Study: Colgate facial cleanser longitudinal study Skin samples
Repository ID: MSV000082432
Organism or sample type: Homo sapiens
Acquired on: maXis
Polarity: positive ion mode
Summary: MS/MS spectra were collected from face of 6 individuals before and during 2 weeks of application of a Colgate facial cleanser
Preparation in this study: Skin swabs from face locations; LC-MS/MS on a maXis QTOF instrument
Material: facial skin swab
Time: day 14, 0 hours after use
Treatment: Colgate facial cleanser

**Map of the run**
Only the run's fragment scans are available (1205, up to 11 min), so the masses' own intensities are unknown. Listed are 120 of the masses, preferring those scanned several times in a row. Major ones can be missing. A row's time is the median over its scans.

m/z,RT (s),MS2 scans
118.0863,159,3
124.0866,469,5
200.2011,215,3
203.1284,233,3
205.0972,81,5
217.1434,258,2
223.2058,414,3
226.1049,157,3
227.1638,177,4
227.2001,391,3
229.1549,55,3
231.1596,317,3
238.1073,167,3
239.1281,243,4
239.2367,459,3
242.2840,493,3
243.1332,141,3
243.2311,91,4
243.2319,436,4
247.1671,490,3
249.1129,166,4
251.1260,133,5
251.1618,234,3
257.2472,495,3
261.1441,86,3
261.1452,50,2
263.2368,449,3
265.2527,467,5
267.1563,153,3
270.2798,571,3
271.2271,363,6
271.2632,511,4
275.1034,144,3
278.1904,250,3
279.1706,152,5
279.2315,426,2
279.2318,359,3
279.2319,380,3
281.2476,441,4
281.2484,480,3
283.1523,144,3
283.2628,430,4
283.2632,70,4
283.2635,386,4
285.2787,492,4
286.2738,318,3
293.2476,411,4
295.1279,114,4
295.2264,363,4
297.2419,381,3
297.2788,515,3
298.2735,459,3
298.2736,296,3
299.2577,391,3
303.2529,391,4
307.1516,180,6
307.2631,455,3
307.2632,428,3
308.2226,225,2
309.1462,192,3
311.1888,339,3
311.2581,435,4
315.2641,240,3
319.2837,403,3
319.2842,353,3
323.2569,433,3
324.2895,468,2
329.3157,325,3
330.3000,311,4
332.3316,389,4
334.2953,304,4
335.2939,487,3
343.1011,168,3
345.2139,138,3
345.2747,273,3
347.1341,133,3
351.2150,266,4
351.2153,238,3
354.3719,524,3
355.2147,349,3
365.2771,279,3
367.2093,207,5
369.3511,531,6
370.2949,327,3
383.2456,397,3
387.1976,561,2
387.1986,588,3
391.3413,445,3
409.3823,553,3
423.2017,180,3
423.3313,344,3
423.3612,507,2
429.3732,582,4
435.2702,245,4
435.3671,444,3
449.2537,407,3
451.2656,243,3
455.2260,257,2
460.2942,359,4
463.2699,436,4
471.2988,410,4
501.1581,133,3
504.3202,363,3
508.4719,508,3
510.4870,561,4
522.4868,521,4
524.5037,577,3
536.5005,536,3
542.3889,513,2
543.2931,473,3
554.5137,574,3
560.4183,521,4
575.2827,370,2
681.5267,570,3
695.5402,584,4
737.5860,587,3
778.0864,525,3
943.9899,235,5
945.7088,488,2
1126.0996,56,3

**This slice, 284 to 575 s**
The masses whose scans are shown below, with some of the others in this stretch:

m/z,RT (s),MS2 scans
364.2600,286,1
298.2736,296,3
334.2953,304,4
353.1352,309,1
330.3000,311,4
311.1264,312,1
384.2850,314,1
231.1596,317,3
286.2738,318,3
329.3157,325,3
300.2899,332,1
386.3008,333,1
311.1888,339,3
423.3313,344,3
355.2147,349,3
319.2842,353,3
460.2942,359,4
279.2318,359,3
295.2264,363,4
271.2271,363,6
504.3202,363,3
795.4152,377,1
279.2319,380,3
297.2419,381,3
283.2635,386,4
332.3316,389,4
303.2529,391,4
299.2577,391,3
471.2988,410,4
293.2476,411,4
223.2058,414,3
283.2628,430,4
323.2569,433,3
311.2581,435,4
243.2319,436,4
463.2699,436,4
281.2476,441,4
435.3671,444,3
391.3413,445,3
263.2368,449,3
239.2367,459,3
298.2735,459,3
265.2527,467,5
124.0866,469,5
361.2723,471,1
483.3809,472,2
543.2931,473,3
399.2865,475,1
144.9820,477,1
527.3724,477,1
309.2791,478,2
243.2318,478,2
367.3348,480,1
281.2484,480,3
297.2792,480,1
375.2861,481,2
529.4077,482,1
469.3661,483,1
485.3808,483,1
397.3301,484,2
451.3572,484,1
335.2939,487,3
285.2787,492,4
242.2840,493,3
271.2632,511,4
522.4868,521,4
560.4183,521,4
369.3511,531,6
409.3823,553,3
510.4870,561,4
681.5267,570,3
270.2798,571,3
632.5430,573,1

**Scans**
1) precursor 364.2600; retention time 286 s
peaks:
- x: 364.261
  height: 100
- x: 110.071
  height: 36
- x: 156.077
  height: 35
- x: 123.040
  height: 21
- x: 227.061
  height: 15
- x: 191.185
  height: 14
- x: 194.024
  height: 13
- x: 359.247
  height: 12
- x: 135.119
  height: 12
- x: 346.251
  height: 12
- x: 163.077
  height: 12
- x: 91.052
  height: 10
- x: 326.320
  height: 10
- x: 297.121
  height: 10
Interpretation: Best ion formula, uncertain: C20H34N3O3+.

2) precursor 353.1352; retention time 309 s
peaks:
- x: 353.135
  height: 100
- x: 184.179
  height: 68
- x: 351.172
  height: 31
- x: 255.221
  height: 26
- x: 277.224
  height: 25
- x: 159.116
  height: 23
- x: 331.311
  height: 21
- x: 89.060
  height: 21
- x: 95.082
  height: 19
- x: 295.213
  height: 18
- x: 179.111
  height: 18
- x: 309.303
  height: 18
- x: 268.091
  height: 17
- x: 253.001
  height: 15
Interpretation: Low-mass fragments fit 159.116 C12H15+, 89.060 C4H9O2+. Commonly read as 89.060 (polyethylene glycol unit), though other structures fit. No formula scored well. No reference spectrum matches.

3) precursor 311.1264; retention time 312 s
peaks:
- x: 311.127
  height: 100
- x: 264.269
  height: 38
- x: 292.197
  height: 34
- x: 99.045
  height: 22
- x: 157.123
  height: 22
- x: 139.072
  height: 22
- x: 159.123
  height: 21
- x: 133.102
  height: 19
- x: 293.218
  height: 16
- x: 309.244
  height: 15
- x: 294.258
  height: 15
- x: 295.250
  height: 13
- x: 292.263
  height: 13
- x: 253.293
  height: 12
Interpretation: Low-mass fragments fit 159.123 C6H15N4O+, 157.123 C9H17O2+, 133.102 C10H13+, 99.045 C5H7O2+. No formula scored well. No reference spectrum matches.

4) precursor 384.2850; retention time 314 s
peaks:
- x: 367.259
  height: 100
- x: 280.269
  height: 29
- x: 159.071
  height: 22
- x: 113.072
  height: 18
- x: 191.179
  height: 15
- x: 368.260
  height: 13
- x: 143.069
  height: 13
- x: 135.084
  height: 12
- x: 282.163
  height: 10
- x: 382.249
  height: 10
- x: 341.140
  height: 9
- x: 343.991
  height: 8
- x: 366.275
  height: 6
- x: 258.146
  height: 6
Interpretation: Composition C20H38N3O4+; not identified further.
Annotated peaks: 143.069: C7H11O3+; 191.179: C14H23+ (C6H15N3O4 lost); 258.146: C11H20N3O4+ (C9H18 lost); 366.275: C20H36N3O3+ (H2O lost); 367.259: C20H35N2O4+ (NH3 lost)

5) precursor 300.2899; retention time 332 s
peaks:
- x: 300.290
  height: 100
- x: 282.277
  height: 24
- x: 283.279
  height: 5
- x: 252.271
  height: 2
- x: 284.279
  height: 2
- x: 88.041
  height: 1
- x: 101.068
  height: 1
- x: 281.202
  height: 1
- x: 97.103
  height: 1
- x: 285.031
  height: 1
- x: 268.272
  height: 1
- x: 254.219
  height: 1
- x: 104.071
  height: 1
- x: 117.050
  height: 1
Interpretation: Ion C18H38NO2+, likely [M+H]+ of C18H37NO2; structure open.
Annotated peaks: 104.071: C4H10NO2+ (C14H28 lost); 282.277: C18H36NO+ (H2O lost); 300.290: C18H38NO2+ precursor

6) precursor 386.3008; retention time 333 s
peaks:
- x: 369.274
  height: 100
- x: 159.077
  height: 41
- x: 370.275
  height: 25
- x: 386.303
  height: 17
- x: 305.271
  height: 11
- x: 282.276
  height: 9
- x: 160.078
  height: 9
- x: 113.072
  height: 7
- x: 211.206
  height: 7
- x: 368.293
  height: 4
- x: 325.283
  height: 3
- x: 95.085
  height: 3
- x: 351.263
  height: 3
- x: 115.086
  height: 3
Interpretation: Formula C20H39N3O4, ion [M+H]+. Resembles Citrulline-C14:0 (CCCCCCCCCCCCCC(=O)NC(CCCNC(N)=O)C(=O)O) but not peak for peak; possibly an isomer. Chain, branch and double-bond positions are not determined.
Annotated peaks: 95.085: C7H11+; 113.072: C5H9N2O+; 115.086: C5H11N2O+; 159.077: C6H11N2O3+; 211.206: C14H27O+ (C6H13N3O3 lost); 325.283: C19H37N2O2+ (CH3NO2 lost); 351.263: C20H35N2O3+ (H2O + NH3 lost); 369.274: C20H37N2O4+ (NH3 lost); 386.303: C20H40N3O4+ precursor

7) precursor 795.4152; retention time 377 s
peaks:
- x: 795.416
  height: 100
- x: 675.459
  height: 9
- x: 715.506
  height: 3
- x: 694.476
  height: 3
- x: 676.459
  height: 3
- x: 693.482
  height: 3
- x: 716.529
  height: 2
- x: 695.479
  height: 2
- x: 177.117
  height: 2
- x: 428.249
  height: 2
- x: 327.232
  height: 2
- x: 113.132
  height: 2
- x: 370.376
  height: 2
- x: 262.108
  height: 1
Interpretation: Low-mass fragments fit 113.132 C8H17+. No formula scored well. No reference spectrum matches.

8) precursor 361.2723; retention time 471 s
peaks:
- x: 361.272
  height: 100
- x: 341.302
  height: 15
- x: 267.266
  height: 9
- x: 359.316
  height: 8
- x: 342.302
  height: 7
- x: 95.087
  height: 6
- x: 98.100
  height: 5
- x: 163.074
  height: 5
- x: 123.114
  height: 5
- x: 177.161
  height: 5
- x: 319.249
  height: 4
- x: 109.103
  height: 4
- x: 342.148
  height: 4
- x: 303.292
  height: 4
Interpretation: Best ion formula, uncertain: C21H38NaO3+. This ion alone may not settle the call.

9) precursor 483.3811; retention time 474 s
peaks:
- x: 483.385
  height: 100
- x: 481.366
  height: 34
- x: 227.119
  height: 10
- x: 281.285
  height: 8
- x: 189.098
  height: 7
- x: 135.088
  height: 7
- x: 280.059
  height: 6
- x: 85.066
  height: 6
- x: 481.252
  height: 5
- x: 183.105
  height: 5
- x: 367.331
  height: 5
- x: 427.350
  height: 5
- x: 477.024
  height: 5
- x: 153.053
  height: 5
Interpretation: Low-mass fragments fit 85.066 C5H9O+. No formula scored well. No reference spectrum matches.

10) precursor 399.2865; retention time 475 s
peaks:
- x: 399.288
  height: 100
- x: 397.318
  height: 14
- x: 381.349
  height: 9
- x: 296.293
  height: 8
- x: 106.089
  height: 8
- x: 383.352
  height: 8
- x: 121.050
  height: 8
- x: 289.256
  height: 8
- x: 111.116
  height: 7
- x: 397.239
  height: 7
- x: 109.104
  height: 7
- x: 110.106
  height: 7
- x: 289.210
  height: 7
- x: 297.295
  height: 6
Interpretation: Best ion formula, uncertain: C24H40NaO3+. This ion alone may not settle the call.

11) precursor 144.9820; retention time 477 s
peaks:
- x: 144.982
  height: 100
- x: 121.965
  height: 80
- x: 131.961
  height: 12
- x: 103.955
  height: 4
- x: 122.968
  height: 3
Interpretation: Reads as inorganic or metal-containing ion.

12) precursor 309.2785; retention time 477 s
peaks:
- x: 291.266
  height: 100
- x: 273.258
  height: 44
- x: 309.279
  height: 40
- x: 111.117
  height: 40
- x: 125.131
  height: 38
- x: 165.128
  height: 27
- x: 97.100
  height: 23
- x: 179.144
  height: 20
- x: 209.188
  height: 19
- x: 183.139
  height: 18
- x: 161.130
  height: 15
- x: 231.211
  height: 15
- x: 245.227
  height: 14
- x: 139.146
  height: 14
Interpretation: Tentatively the lipid FA 20:2 (C20H36O2, [M+H]+).
Annotated peaks: 111.117: C8H15+ (C12H22O2 lost); 125.131: C9H17+ (C11H20O2 lost); 165.128: C11H17O+ (C9H20O lost); 179.144: C12H19O+ (C8H18O lost); 209.188: C14H25O+ (C6H12O lost); 231.211: C17H27+; 245.227: C18H29+; 273.258: C20H33+ (2 H2O lost); 291.266: C20H35O+ (H2O lost); 309.279: C20H37O2+ precursor

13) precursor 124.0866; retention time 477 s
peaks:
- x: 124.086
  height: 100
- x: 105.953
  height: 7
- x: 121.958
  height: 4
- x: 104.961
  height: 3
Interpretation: Best ion formula, uncertain: C6H10N3+.

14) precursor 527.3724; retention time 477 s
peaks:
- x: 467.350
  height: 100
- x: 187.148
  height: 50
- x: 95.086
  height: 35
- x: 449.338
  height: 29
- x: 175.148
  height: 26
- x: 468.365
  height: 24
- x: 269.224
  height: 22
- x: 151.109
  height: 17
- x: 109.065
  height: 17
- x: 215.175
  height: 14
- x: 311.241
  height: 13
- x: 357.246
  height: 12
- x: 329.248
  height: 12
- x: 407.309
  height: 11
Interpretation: Best ion formula, uncertain: C33H51O5+.
Annotated peaks: 95.086: C7H11+; 109.065: C7H9O+; 175.148: C13H19+; 187.148: C14H19+; 329.248: C22H33O2+ (C11H18O3 lost); 449.338: C31H45O2+ (C2H6O3 lost); 467.350: C31H47O3+ (C2H4O2 lost)

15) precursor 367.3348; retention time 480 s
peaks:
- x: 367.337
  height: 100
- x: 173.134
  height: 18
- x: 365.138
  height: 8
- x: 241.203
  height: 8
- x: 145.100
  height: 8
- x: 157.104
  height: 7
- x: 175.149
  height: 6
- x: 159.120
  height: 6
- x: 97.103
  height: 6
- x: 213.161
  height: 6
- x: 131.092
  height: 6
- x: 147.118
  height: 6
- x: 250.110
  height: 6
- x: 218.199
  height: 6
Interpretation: Best ion formula, uncertain: C27H43+. A better scan would help confirm this.

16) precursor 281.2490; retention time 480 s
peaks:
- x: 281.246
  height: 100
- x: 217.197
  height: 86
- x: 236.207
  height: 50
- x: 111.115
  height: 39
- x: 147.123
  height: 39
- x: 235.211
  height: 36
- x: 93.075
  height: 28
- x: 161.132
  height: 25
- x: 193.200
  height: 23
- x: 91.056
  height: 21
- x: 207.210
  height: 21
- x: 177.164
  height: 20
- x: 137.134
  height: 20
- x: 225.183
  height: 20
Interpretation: Composition C18H33O2+; not identified further. A better scan would help confirm this. Much of the strong signal is not assigned to this ion.

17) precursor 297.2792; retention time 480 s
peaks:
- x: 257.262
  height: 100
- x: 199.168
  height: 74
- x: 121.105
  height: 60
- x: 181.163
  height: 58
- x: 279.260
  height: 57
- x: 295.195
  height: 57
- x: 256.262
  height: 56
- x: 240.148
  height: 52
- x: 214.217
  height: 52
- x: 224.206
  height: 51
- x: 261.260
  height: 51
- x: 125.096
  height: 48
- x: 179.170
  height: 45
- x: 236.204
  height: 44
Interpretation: Composition C19H37O2+; not identified further. A better scan would help confirm this. Much of the strong signal is not assigned to this ion.

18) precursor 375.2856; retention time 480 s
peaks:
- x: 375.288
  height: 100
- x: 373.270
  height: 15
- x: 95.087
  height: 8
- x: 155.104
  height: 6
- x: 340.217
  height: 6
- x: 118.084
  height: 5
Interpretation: Best ion formula, uncertain: C24H39O3+. A better scan would help confirm this.

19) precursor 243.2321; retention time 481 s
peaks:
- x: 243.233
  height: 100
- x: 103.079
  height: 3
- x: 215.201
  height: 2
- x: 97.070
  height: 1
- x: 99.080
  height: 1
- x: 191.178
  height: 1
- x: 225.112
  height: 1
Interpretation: Ion C15H31O2+, likely [M+H]+ of C15H30O2; structure open.

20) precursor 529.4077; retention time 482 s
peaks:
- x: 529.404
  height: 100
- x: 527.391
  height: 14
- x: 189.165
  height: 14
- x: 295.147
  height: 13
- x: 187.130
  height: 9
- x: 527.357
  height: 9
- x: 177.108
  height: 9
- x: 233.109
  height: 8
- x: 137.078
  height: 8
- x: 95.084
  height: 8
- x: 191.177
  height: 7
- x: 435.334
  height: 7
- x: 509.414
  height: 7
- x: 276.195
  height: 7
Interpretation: Best ion formula, uncertain: C28H58NaO7+. This ion alone may not settle the call.

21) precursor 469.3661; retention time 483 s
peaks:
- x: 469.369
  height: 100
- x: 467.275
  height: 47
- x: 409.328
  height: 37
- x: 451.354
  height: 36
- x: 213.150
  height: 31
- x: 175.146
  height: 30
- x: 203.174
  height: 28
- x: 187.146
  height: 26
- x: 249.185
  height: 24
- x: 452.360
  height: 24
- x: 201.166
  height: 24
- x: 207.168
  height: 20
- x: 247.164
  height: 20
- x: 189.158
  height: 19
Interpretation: Best ion formula, uncertain: C31H49O3+. Much of the strong signal is not assigned to this ion.

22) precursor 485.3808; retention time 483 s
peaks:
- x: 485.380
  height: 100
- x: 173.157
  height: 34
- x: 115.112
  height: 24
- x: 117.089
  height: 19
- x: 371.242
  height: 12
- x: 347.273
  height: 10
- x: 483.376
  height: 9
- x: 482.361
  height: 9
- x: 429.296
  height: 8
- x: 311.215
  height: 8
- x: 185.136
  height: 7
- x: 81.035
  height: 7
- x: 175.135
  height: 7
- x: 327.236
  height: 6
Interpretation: Composition C26H54NaO6+; not identified further. This ion alone may not settle the call.

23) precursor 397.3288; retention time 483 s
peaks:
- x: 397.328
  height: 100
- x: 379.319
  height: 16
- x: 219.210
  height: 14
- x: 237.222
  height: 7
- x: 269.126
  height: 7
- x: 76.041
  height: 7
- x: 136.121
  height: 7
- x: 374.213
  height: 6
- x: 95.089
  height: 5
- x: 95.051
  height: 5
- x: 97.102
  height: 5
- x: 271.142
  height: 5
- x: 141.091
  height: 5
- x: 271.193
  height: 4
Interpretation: Best ion formula, uncertain: C24H45O4+. A better scan would help confirm this.

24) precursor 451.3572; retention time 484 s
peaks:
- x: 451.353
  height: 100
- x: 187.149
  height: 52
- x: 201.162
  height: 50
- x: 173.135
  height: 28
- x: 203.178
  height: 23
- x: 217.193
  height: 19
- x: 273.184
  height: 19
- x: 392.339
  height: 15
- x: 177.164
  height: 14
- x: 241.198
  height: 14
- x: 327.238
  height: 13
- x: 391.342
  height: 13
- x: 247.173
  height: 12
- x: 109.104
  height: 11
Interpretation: Best ion formula, uncertain: C31H47O2+.

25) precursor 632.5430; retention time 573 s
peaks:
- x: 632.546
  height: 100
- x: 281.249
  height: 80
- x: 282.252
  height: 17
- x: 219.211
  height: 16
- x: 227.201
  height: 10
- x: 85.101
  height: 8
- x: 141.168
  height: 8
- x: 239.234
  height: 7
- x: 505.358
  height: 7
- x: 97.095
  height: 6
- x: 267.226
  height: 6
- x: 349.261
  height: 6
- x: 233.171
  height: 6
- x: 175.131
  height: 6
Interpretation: Low-mass fragments fit 85.101 C6H13+. No formula scored well. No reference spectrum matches.

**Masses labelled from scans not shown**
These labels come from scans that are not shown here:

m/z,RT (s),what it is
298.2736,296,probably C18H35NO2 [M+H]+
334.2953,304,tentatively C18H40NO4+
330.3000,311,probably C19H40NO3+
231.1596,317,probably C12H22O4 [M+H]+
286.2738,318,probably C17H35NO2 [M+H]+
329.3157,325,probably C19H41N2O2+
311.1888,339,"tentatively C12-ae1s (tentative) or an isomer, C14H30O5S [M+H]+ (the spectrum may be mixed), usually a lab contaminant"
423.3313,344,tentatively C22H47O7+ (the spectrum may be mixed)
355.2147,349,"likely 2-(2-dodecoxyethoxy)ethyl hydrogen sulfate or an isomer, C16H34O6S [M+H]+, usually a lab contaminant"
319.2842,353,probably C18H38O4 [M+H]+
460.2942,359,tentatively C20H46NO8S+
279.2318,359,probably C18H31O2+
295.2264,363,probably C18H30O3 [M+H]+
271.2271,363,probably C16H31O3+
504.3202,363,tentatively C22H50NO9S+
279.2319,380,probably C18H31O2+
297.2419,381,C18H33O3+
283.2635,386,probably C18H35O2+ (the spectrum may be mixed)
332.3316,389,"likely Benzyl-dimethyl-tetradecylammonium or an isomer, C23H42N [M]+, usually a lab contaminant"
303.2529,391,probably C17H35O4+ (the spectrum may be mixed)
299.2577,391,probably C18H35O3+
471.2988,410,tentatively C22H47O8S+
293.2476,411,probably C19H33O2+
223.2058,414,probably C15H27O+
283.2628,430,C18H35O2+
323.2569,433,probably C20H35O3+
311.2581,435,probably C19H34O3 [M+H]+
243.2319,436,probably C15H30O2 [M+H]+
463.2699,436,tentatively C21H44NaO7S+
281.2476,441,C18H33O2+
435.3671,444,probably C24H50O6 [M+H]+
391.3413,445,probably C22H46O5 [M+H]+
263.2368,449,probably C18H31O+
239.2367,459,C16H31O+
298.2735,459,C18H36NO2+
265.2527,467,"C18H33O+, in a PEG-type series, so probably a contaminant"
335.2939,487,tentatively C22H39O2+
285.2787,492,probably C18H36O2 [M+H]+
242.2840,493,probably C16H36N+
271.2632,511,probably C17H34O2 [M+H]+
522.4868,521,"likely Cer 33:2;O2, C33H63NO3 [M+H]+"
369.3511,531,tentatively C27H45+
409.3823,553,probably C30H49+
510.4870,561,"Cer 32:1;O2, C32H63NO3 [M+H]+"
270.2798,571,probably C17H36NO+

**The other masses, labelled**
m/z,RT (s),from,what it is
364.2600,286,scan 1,tentatively C20H34N3O3+
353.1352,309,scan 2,unknown
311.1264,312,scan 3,unknown
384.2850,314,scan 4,C20H38N3O4+
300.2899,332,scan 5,probably C18H37NO2 [M+H]+
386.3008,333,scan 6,"tentatively Citrulline-C14:0 or an isomer, C20H39N3O4 [M+H]+"
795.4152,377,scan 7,unknown
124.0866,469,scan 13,tentatively C6H10N3+
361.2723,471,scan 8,tentatively C21H38NaO3+
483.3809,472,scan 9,unknown
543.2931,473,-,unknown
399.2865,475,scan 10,tentatively C24H40NaO3+
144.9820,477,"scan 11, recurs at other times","probably an inorganic or metal-containing ion (perhaps background, or a peak's tail)"
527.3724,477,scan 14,tentatively C33H51O5+
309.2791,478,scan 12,"tentatively FA 20:2, C20H36O2 [M+H]+, though it lies in a PEG-type series"
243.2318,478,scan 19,probably C15H30O2 [M+H]+
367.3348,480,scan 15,tentatively C27H43+
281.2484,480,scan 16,probably C18H33O2+ (the spectrum may be mixed)
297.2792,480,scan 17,probably C19H37O2+ (the spectrum may be mixed)
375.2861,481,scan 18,tentatively C24H39O3+
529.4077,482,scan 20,"tentatively C28H58NaO7+, in a PEG-type series, so probably a contaminant"
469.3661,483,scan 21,tentatively C31H49O3+ (the spectrum may be mixed)
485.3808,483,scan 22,"probably C26H54NaO6+, in a PEG-type series, so probably a contaminant"
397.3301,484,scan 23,"tentatively C24H45O4+, in a PEG-type series, so probably a contaminant"
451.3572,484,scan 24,tentatively C31H47O2+
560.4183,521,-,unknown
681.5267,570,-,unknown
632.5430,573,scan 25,unknown